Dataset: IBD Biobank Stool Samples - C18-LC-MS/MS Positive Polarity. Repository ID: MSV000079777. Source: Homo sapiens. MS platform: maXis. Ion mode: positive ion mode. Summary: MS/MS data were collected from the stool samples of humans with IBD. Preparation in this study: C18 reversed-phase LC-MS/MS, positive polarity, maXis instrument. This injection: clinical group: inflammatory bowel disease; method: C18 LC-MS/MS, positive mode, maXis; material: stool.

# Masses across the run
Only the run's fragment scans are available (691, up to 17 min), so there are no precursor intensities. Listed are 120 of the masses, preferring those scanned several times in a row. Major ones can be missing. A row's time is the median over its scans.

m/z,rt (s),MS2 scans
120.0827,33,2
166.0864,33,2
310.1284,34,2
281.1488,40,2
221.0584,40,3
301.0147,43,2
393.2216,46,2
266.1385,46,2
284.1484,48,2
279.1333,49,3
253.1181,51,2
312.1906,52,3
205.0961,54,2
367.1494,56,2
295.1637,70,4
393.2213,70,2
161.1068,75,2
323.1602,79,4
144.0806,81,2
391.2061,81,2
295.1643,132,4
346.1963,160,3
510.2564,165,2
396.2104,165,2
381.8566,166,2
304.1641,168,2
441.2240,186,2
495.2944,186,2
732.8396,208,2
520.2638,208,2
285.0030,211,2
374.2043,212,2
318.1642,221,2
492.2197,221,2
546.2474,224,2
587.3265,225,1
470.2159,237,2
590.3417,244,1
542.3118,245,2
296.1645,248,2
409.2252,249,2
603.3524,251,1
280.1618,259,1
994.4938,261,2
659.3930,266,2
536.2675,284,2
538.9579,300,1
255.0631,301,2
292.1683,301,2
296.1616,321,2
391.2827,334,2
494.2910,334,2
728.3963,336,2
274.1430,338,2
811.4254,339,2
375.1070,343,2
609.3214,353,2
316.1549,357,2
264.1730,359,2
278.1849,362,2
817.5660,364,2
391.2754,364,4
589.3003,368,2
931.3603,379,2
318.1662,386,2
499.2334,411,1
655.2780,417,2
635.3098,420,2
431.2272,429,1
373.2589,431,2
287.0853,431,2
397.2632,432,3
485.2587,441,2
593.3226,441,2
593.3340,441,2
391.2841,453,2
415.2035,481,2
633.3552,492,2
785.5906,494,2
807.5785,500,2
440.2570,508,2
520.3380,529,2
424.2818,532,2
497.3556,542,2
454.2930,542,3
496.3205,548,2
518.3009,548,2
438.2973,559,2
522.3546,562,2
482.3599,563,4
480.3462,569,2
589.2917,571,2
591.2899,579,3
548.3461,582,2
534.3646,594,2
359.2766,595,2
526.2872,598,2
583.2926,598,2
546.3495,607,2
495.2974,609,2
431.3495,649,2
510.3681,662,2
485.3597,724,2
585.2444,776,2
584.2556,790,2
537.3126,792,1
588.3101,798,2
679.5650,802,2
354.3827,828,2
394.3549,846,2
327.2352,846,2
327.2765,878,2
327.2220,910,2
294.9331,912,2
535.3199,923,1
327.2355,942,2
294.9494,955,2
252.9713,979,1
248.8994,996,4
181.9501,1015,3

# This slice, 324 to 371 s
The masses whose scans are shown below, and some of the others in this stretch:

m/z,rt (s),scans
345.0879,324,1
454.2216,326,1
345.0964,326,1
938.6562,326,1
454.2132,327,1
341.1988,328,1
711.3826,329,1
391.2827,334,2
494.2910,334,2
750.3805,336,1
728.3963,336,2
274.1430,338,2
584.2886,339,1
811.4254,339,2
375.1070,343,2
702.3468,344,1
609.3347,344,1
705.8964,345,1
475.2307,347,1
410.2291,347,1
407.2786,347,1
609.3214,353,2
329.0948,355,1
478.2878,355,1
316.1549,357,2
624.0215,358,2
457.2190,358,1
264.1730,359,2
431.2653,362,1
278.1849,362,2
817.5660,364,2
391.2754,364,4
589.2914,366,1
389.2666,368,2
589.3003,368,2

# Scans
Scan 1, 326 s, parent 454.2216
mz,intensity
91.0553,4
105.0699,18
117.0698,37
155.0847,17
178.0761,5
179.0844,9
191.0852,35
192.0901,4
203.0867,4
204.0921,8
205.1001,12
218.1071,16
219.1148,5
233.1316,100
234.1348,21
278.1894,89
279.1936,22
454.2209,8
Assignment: [M+H]+ of C26H31NO6, probably C[N+](C)(CCC=C1c2ccccc2CCc2ccccc21)C1OC(C(=O)[O-])C(O)C(O)C1O.
Possible structures for C26H31NO6 [M+H]+ (probability):
- C[N+](C)(CCC=C1c2ccccc2CCc2ccccc21)C1OC(C(=O)[O-])C(O)C(O)C1O, p=76%
- something else, p=24%
Fragment ions:
- 105.0699 C8H9+
- 117.0698 C9H9+
- 155.0847 C12H11+
- 179.0844 C14H11+
- 191.0852 C15H11+
- 205.1001 C16H13+ (piece *C=C1c2ccccc2CCc2ccccc21)
- 218.1071 C17H14+•
- 219.1148 C17H15+ (piece *CC=C1c2ccccc2CCc2ccccc21)
- 233.1316 C18H17+ (piece *CCC=C1c2ccccc2CCc2ccccc21)
- 278.1894 C20H24N+
- 454.2209 precursor

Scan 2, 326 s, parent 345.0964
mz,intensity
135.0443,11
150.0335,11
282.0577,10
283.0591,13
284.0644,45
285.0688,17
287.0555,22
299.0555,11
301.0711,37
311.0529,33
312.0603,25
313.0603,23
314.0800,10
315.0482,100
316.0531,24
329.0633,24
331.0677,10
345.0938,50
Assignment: Tentatively 3',4'-Dihydroxy-5,6,7-trimethoxyflavone, COc1cc2oc(-c3ccc(O)c(O)c3)cc(=O)c2c(OC)c1OC or a related isomer (C18H16O7, [M+H]+).
Possible structures for C18H16O7 [M+H]+ (probability):
- 3',4'-Dihydroxy-5,6,7-trimethoxyflavone, COc1cc2oc(-c3ccc(O)c(O)c3)cc(=O)c2c(OC)c1OC, p=11%
- 5,7-dihydroxy-2-(2,3,4-trimethoxyphenyl)chromen-4-one, COc1ccc(-c2cc(=O)c3c(O)cc(O)cc3o2)c(OC)c1OC, p=3%
- COc1cc2c(=O)cc(-c3ccc(O)c(O)c3)oc2c(OC)c1OC (in silico), p=3%
- something else, p=83%
Fragment ions:
- 135.0443 C8H7O2+
- 283.0591 C16H11O5+ loss of C2H6O2
- 284.0644 C16H12O5+•
- 287.0555 C15H11O6+ loss of C3H6O
- 299.0555 C16H11O6+ loss of C2H6O
- 301.0711 C16H13O6+ loss of C2H4O
- 311.0529 C17H11O6+
- 312.0603 C17H12O6+•
- 315.0482 C16H11O7+ loss of C2H6
- 329.0633 C17H13O7+ loss of CH4
- 345.0938 precursor

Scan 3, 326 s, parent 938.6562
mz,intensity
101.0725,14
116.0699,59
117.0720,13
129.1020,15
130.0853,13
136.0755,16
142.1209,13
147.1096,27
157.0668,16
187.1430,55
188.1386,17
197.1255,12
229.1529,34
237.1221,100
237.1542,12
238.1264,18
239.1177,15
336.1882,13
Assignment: Low-mass fragments fit 116.0699 C5H10NO2+. No formula scored well. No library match.

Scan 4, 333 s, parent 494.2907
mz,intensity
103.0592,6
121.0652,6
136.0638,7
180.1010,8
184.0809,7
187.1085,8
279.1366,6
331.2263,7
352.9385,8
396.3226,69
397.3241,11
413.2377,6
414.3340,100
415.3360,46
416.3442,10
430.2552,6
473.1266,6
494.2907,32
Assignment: C27H44NO5S+; most likely C27H43NO5S as [M+H]+. No structure assigned. A better scan would help confirm this.
Fragment ions:
- 121.0652 C8H9O+
- 180.1010 C10H14NO2+
- 396.3226 C27H42NO+ loss of H2O4S
- 414.3340 C27H44NO2+ loss of SO3
- 430.2552 C25H36NO5+
- 494.2907 precursor

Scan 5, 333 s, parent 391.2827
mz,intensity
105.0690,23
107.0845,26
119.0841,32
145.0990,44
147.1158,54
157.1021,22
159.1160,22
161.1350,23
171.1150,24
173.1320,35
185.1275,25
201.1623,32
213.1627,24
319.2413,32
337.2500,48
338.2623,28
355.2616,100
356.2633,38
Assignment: Composition C24H39O4+; not identified further. Class: Steroids and steroid derivatives.
Fragment ions:
- 105.0690 C8H9+
- 107.0845 C8H11+
- 119.0841 C9H11+
- 147.1158 C11H15+
- 159.1160 C12H15+
- 171.1150 C13H15+
- 173.1320 C13H17+
- 201.1623 C15H21+
- 213.1627 C16H21+
- 319.2413 C24H31+
- 337.2500 C24H33O+ loss of 3 H2O
- 355.2616 C24H35O2+ loss of 2 H2O

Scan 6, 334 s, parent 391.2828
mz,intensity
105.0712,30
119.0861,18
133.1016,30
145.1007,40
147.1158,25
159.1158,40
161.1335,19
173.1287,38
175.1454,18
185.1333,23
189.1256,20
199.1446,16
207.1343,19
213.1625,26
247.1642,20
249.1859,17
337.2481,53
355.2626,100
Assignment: Formula only (level 4): ion C24H39O4+; adduct uncertain.
Fragment ions:
- 119.0861 C9H11+
- 133.1016 C10H13+
- 145.1007 C11H13+
- 147.1158 C11H15+
- 159.1158 C12H15+
- 189.1256 C13H17O+
- 213.1625 C16H21+
- 337.2481 C24H33O+ loss of 3 H2O
- 355.2626 C24H35O2+ loss of 2 H2O

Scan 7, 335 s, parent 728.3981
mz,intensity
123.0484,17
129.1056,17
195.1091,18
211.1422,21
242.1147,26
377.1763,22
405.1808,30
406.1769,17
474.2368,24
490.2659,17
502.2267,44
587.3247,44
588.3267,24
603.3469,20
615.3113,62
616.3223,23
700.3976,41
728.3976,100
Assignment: Best ion formula, uncertain: C36H54N7O9+. Class: Carboxylic acids and derivatives.
Possible structures for C36H53N7O9 [M+H]+ (probability):
- CC(C)CC1NC(=O)C(Cc2ccc(O)cc2)NC(=O)CNC(=O)C(CO)NC(=O)C2CCCN2C(=O)C2CCCN2C(=O)C(CC(C)C)NC1=O, p=20%
- Citrusin III, CC(C)CC1NC(=O)C2CCCN2C(=O)C(CO)NC(=O)CNC(=O)C(Cc2ccc(O)cc2)NC(=O)C2CCCN2C(=O)C(CC(C)C)NC1=O, p=11%
- something else, p=69%
Fragment ions:
- 211.1422 C11H19N2O2+
- 405.1808 C24H25N2O4+
- 588.3267 C31H46N3O8+
- 700.3976 C35H54N7O8+ loss of CO
- 728.3976 precursor

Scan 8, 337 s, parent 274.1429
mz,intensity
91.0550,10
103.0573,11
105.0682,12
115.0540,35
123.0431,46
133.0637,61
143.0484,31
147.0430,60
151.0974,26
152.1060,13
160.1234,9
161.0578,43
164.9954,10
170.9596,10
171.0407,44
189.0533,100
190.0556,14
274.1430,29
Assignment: Tentatively O=C(C=CC=Cc1ccc(O)c(O)c1)N1CCCCC1 or a related isomer (C16H19NO3, [M+H]+).
Possible structures for C16H19NO3 [M+H]+ (probability):
- O=C(C=CC=Cc1ccc(O)c(O)c1)N1CCCCC1, p=37%
- O=C(C=CC=Cc1cccc(O)c1O)N1CCCCC1 (in silico), p=3%
- something else, p=60%
Fragment ions:
- 91.0550 C7H7+
- 105.0682 C8H9+
- 115.0540 C9H7+
- 123.0431 C7H7O2+
- 133.0637 C9H9O+
- 143.0484 C10H7O+
- 147.0430 C9H7O2+
- 151.0974 C9H13NO+•
- 152.1060 C9H14NO+
- 161.0578 C10H9O2+
- 189.0533 C11H9O3+ loss of C5H11N
- 274.1430 precursor

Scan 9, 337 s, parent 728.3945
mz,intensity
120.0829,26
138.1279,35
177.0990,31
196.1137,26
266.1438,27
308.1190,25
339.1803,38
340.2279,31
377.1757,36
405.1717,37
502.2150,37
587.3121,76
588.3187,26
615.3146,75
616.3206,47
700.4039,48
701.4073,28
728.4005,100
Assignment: Low-mass fragments fit 138.1279 C9H16N+. No formula scored well. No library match.

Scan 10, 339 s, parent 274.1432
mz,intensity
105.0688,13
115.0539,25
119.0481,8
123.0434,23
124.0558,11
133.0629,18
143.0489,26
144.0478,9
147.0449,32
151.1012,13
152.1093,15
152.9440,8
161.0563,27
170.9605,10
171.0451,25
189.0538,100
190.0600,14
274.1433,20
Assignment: Low-mass fragments fit 115.0539 C9H7+, 105.0688 C8H9+. No formula scored well. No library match.

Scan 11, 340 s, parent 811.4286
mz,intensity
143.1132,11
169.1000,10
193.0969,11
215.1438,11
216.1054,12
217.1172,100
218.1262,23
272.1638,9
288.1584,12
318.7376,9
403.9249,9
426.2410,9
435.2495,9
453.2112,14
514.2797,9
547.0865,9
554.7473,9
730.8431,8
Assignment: Low-mass fragments fit 169.1000 C13H13+. No formula scored well. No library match.

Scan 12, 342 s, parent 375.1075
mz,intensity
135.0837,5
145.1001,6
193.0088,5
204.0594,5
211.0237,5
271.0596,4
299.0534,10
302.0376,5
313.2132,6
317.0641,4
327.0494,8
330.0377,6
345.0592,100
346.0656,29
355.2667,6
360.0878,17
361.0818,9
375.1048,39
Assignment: C19H19O8+; most likely C19H18O8 as [M+H]+. No structure assigned. Class: Flavonoids.
Fragment ions:
- 145.1001 C11H13+
- 211.0237 C9H7O6+
- 271.0596 C15H11O5+
- 299.0534 C16H11O6+ loss of C3H8O2
- 317.0641 C16H13O7+ loss of C3H6O
- 327.0494 C17H11O7+
- 345.0592 C17H13O8+ loss of C2H6
- 346.0656 C17H14O8+•
- 375.1048 precursor

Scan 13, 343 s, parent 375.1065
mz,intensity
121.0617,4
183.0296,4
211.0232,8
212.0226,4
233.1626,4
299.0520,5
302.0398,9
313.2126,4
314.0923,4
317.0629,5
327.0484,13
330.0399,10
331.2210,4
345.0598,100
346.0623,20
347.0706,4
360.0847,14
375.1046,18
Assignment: C19H19O8+; most likely C19H18O8 as [M+H]+. No structure assigned.
Fragment ions:
- 211.0232 C9H7O6+
- 299.0520 C16H11O6+ loss of C3H8O2
- 317.0629 C16H13O7+ loss of C3H6O
- 327.0484 C17H11O7+
- 345.0598 C17H13O8+ loss of C2H6
- 360.0847 C18H16O8+•
- 375.1046 precursor

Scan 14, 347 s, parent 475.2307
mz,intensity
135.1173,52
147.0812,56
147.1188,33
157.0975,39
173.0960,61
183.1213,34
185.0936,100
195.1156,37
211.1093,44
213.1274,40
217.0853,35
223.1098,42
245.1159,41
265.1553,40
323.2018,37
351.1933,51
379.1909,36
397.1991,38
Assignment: Best ion formula, uncertain: C26H35O8+.
Possible structures for C26H34O8 [M+H]+ (probability):
- Terretonin D, C=C1CC2C3(C)CCC(=O)C(C)(C)C3C(=O)C(O)C2(C)C2C(=O)OC(C)(C(=O)OC)C(=O)C12C, p=16%
- COC(=O)C12C(=O)C(C)(O)C(=O)C1(C)C(C)=CC1C34CCC(OC3=O)C(C)(CO)C4CCC12C, p=6%
- something else, p=78%
Fragment ions:
- 173.0960 C12H13O+
- 195.1156 C15H15+
- 211.1093 C15H15O+
- 213.1274 C15H17O+
- 217.0853 C13H13O3+
- 223.1098 C16H15O+
- 245.1159 C15H17O3+
- 265.1553 C19H21O+
- 351.1933 C23H27O3+
- 379.1909 C24H27O4+
- 397.1991 C24H29O5+ loss of C2H6O3

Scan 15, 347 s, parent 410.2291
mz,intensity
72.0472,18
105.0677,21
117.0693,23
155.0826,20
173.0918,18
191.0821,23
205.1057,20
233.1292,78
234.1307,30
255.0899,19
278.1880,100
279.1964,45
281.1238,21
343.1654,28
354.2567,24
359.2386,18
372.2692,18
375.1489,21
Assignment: Precursor loses C5H8O4 to 278.1880. Low-mass fragments fit 117.0693 C9H9+. No formula scored well. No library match.

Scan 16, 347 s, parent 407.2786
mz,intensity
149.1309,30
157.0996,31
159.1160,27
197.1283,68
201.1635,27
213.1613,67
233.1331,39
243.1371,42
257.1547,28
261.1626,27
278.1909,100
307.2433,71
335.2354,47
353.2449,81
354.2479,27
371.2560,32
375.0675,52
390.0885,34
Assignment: Composition C24H39O5+; not identified further. Some main peaks are unassigned, so the spectrum may be mixed.

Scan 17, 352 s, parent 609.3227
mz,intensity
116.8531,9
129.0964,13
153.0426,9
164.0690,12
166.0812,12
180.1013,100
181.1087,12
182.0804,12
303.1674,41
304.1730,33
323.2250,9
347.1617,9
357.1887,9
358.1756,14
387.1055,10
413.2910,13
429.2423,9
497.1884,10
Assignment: C33H45N4O7+; most likely C33H44N4O7 as [M+H]+. No structure assigned. A better scan would help confirm this.
Possible structures for C33H44N4O7 [M+H]+ (probability):
- CCC1=C(C)C(Cc2[nH]c(Cc3[nH]c(CC4NC(=O)C(C)=C4CCO)c(C)c3CCC(=O)O)c(CCC(=O)O)c2C)NC1=O, p=22%
- CC=C1C(=O)NC(Cc2[nH]c(Cc3[nH]c(=CC4NC(=O)C(C)C4CC)c(=CO)c3CCC(=O)O)c(CCC(=O)O)c2C)C1C, p=3%
- CCC1C(=O)NC(Cc2[nH]c(Cc3[nH]c(C=C4NC(=O)C(C)C4CC)c(C)c3CCC(=O)O)c(CCC(=O)O)c2C)C1=CO, p=3%
- something else, p=72%
Fragment ions:
- 164.0690 C9H10NO2+
- 166.0812 C4H12N3O4+
- 180.1013 C10H14NO2+
- 182.0804 C9H12NO3+
- 303.1674 C17H23N2O3+
- 304.1730 C14H26NO6+
- 323.2250 C13H31N4O5+
- 347.1617 C23H23O3+

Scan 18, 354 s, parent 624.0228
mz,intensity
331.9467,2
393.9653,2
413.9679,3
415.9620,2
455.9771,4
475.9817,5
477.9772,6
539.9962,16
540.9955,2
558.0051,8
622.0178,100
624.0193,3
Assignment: Reads as inorganic or metal-containing ion.

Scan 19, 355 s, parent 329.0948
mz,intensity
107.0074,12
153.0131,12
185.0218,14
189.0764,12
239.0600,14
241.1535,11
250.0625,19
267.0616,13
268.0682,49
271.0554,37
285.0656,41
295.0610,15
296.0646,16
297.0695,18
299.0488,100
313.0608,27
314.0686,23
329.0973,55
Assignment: Precursor loses CH4O to 297.0695. No formula scored well. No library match.

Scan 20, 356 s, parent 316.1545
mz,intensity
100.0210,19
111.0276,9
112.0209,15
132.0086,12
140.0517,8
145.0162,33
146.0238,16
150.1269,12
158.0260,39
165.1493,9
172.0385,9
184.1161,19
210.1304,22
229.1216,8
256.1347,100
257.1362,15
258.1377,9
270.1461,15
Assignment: Low-mass fragments fit 150.1269 C10H16N+. No formula scored well. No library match.

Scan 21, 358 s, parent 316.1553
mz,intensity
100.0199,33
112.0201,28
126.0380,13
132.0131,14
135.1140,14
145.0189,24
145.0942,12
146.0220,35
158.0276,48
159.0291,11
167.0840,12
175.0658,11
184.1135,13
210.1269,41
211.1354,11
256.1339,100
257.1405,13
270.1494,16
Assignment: Precursor loses CH2O2 to 270.1494, C2H4O2 to 256.1339, C5H8O4 to 184.1135. No formula scored well. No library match.

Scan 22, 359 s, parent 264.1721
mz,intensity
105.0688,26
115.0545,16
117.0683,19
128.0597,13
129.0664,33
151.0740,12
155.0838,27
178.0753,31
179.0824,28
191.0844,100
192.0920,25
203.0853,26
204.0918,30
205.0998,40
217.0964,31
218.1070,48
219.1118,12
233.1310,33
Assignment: Composition C19H22N+; not identified further. Class: Dibenzocycloheptenes.
Fragment ions:
- 105.0688 C8H9+
- 115.0545 C9H7+
- 117.0683 C9H9+
- 155.0838 C12H11+
- 191.0844 C15H11+ loss of C4H11N
- 192.0920 C15H12+•
- 204.0918 C16H12+•
- 205.0998 C16H13+ loss of C3H9N
- 218.1070 C17H14+•
- 233.1310 C18H17+ loss of CH5N

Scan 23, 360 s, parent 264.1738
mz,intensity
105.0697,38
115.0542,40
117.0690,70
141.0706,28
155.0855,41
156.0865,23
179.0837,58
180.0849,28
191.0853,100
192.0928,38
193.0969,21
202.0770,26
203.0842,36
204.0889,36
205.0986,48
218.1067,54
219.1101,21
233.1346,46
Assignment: [M+H]+ of C19H21N, probably Nortriptyline, CNCCC=C1c2ccccc2CCc2ccccc21.

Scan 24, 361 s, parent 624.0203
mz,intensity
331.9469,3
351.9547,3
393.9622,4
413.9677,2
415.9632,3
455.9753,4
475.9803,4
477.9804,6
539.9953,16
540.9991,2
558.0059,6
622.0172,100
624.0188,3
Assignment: Reads as inorganic or metal-containing ion.

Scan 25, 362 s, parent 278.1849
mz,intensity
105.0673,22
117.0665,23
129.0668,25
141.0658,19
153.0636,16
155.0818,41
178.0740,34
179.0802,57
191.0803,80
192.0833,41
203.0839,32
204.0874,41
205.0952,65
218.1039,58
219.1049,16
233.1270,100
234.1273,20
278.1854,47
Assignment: Precursor loses C2H7N to 233.1270. Tentative formulas, best first: C15H24N3O2+ 0.33. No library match.

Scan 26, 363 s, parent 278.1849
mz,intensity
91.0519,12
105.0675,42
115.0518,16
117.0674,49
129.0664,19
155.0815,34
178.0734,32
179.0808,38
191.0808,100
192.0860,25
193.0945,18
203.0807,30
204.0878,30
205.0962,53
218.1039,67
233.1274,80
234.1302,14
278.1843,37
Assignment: Precursor loses C2H7N to 233.1274. Tentative formulas, best first: C15H24N3O2+ 0.32. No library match.

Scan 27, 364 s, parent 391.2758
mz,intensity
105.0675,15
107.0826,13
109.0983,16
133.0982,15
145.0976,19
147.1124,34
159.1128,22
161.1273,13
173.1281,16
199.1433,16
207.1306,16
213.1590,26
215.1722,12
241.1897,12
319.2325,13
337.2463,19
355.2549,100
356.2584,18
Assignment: Precursor loses 2 H2O to 355.2549. No formula scored well. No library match.

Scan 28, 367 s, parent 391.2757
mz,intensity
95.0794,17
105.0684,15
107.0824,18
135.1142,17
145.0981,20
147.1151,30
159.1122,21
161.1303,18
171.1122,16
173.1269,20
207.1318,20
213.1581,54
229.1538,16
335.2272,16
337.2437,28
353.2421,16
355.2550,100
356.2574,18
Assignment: Precursor loses 2 H2O to 355.2550, 3 H2O to 337.2437. No formula scored well. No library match.

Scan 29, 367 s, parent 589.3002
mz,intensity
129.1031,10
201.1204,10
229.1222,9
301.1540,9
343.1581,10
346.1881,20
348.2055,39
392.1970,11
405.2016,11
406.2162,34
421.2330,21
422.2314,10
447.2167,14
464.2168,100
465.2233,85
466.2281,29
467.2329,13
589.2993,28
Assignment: C33H41N4O6+; most likely C33H40N4O6 as [M+H]+. No structure assigned.
Possible structures for C33H40N4O6 [M+H]+ (probability):
- CC=C1C(=CC2=NC(=Cc3[nH]c(CC4NC(=O)C(CC)=C4C)c(C)c3CCC(=O)O)C(CCC(=O)O)=C2C)NC(=O)C1C (in silico), p=13%
- something else, p=87%
Fragment ions:
- 229.1222 C15H17O2+
- 301.1540 C17H21N2O3+
- 343.1581 C14H23N4O6+
- 346.1881 C22H24N3O+
- 348.2055 C22H26N3O+
- 406.2162 C29H28NO+
- 422.2314 C26H32NO4+
- 465.2233 C28H33O6+
- 589.2993 precursor

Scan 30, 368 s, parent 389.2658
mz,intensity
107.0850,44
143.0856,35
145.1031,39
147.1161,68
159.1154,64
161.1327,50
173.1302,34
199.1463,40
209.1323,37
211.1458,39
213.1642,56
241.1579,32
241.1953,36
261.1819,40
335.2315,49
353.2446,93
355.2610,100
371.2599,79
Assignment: C24H37O4+; most likely C24H36O4 as [M+H]+. No structure assigned.

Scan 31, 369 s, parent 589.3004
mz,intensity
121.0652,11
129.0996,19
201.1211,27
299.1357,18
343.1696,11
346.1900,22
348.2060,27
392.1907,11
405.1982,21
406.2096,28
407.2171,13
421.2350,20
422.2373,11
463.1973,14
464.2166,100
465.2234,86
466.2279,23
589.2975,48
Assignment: C33H41N4O6+; most likely C33H40N4O6 as [M+H]+. No structure assigned. Class: Tetrapyrroles and derivatives.
Possible structures for C33H40N4O6 [M+H]+ (probability):
- CC=C1C(=CC2=NC(=Cc3[nH]c(CC4NC(=O)C(CC)=C4C)c(C)c3CCC(=O)O)C(CCC(=O)O)=C2C)NC(=O)C1C (in silico), p=13%
- something else, p=87%
Fragment ions:
- 121.0652 C8H9O+
- 201.1211 C9H17N2O3+
- 299.1357 C17H19N2O3+
- 343.1696 C24H23O2+
- 346.1900 C22H24N3O+
- 348.2060 C22H26N3O+
- 392.1907 C20H28N2O6+•
- 405.1982 C21H29N2O6+
- 406.2096 C24H28N3O3+
- 422.2373 C22H34N2O6+•
- 465.2234 C28H33O6+
- 589.2975 precursor

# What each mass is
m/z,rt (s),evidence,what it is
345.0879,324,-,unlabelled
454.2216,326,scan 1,"likely C[N+](C)(CCC=C1c2ccccc2CCc2ccccc21)C1OC(C(=O)[O-])C(O)C(O)C1O, C26H31NO6 [M+H]+"
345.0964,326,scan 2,"tentatively 3',4'-Dihydroxy-5,6,7-trimethoxyflavone or an isomer, C18H16O7 [M+H]+"
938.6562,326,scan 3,unlabelled
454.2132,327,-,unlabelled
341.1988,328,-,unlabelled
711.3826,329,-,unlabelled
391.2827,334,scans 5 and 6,C24H39O4+
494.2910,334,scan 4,probably C27H43NO5S [M+H]+
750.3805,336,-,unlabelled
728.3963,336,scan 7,tentatively C36H54N7O9+
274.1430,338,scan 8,"tentatively O=C(C=CC=Cc1ccc(O)c(O)c1)N1CCCCC1 or an isomer, C16H19NO3 [M+H]+"
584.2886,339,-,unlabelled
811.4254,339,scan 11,unlabelled
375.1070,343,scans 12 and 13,probably C19H18O8 [M+H]+
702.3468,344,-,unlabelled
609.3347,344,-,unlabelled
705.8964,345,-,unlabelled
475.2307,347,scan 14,tentatively C26H35O8+
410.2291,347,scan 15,unlabelled
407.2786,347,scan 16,probably C24H39O5+ (the spectrum may be mixed)
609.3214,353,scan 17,probably C33H44N4O7 [M+H]+
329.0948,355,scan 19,unlabelled
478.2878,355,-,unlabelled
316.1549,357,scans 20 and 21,unlabelled
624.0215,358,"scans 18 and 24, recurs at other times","probably an inorganic or metal-containing ion (perhaps background, or a peak's tail)"
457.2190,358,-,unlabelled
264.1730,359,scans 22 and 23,"likely Nortriptyline, C19H21N [M+H]+"
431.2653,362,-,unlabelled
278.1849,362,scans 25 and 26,unlabelled
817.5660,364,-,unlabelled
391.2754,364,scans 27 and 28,unlabelled
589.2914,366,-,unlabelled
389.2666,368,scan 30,probably C24H36O4 [M+H]+
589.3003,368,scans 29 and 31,probably C33H40N4O6 [M+H]+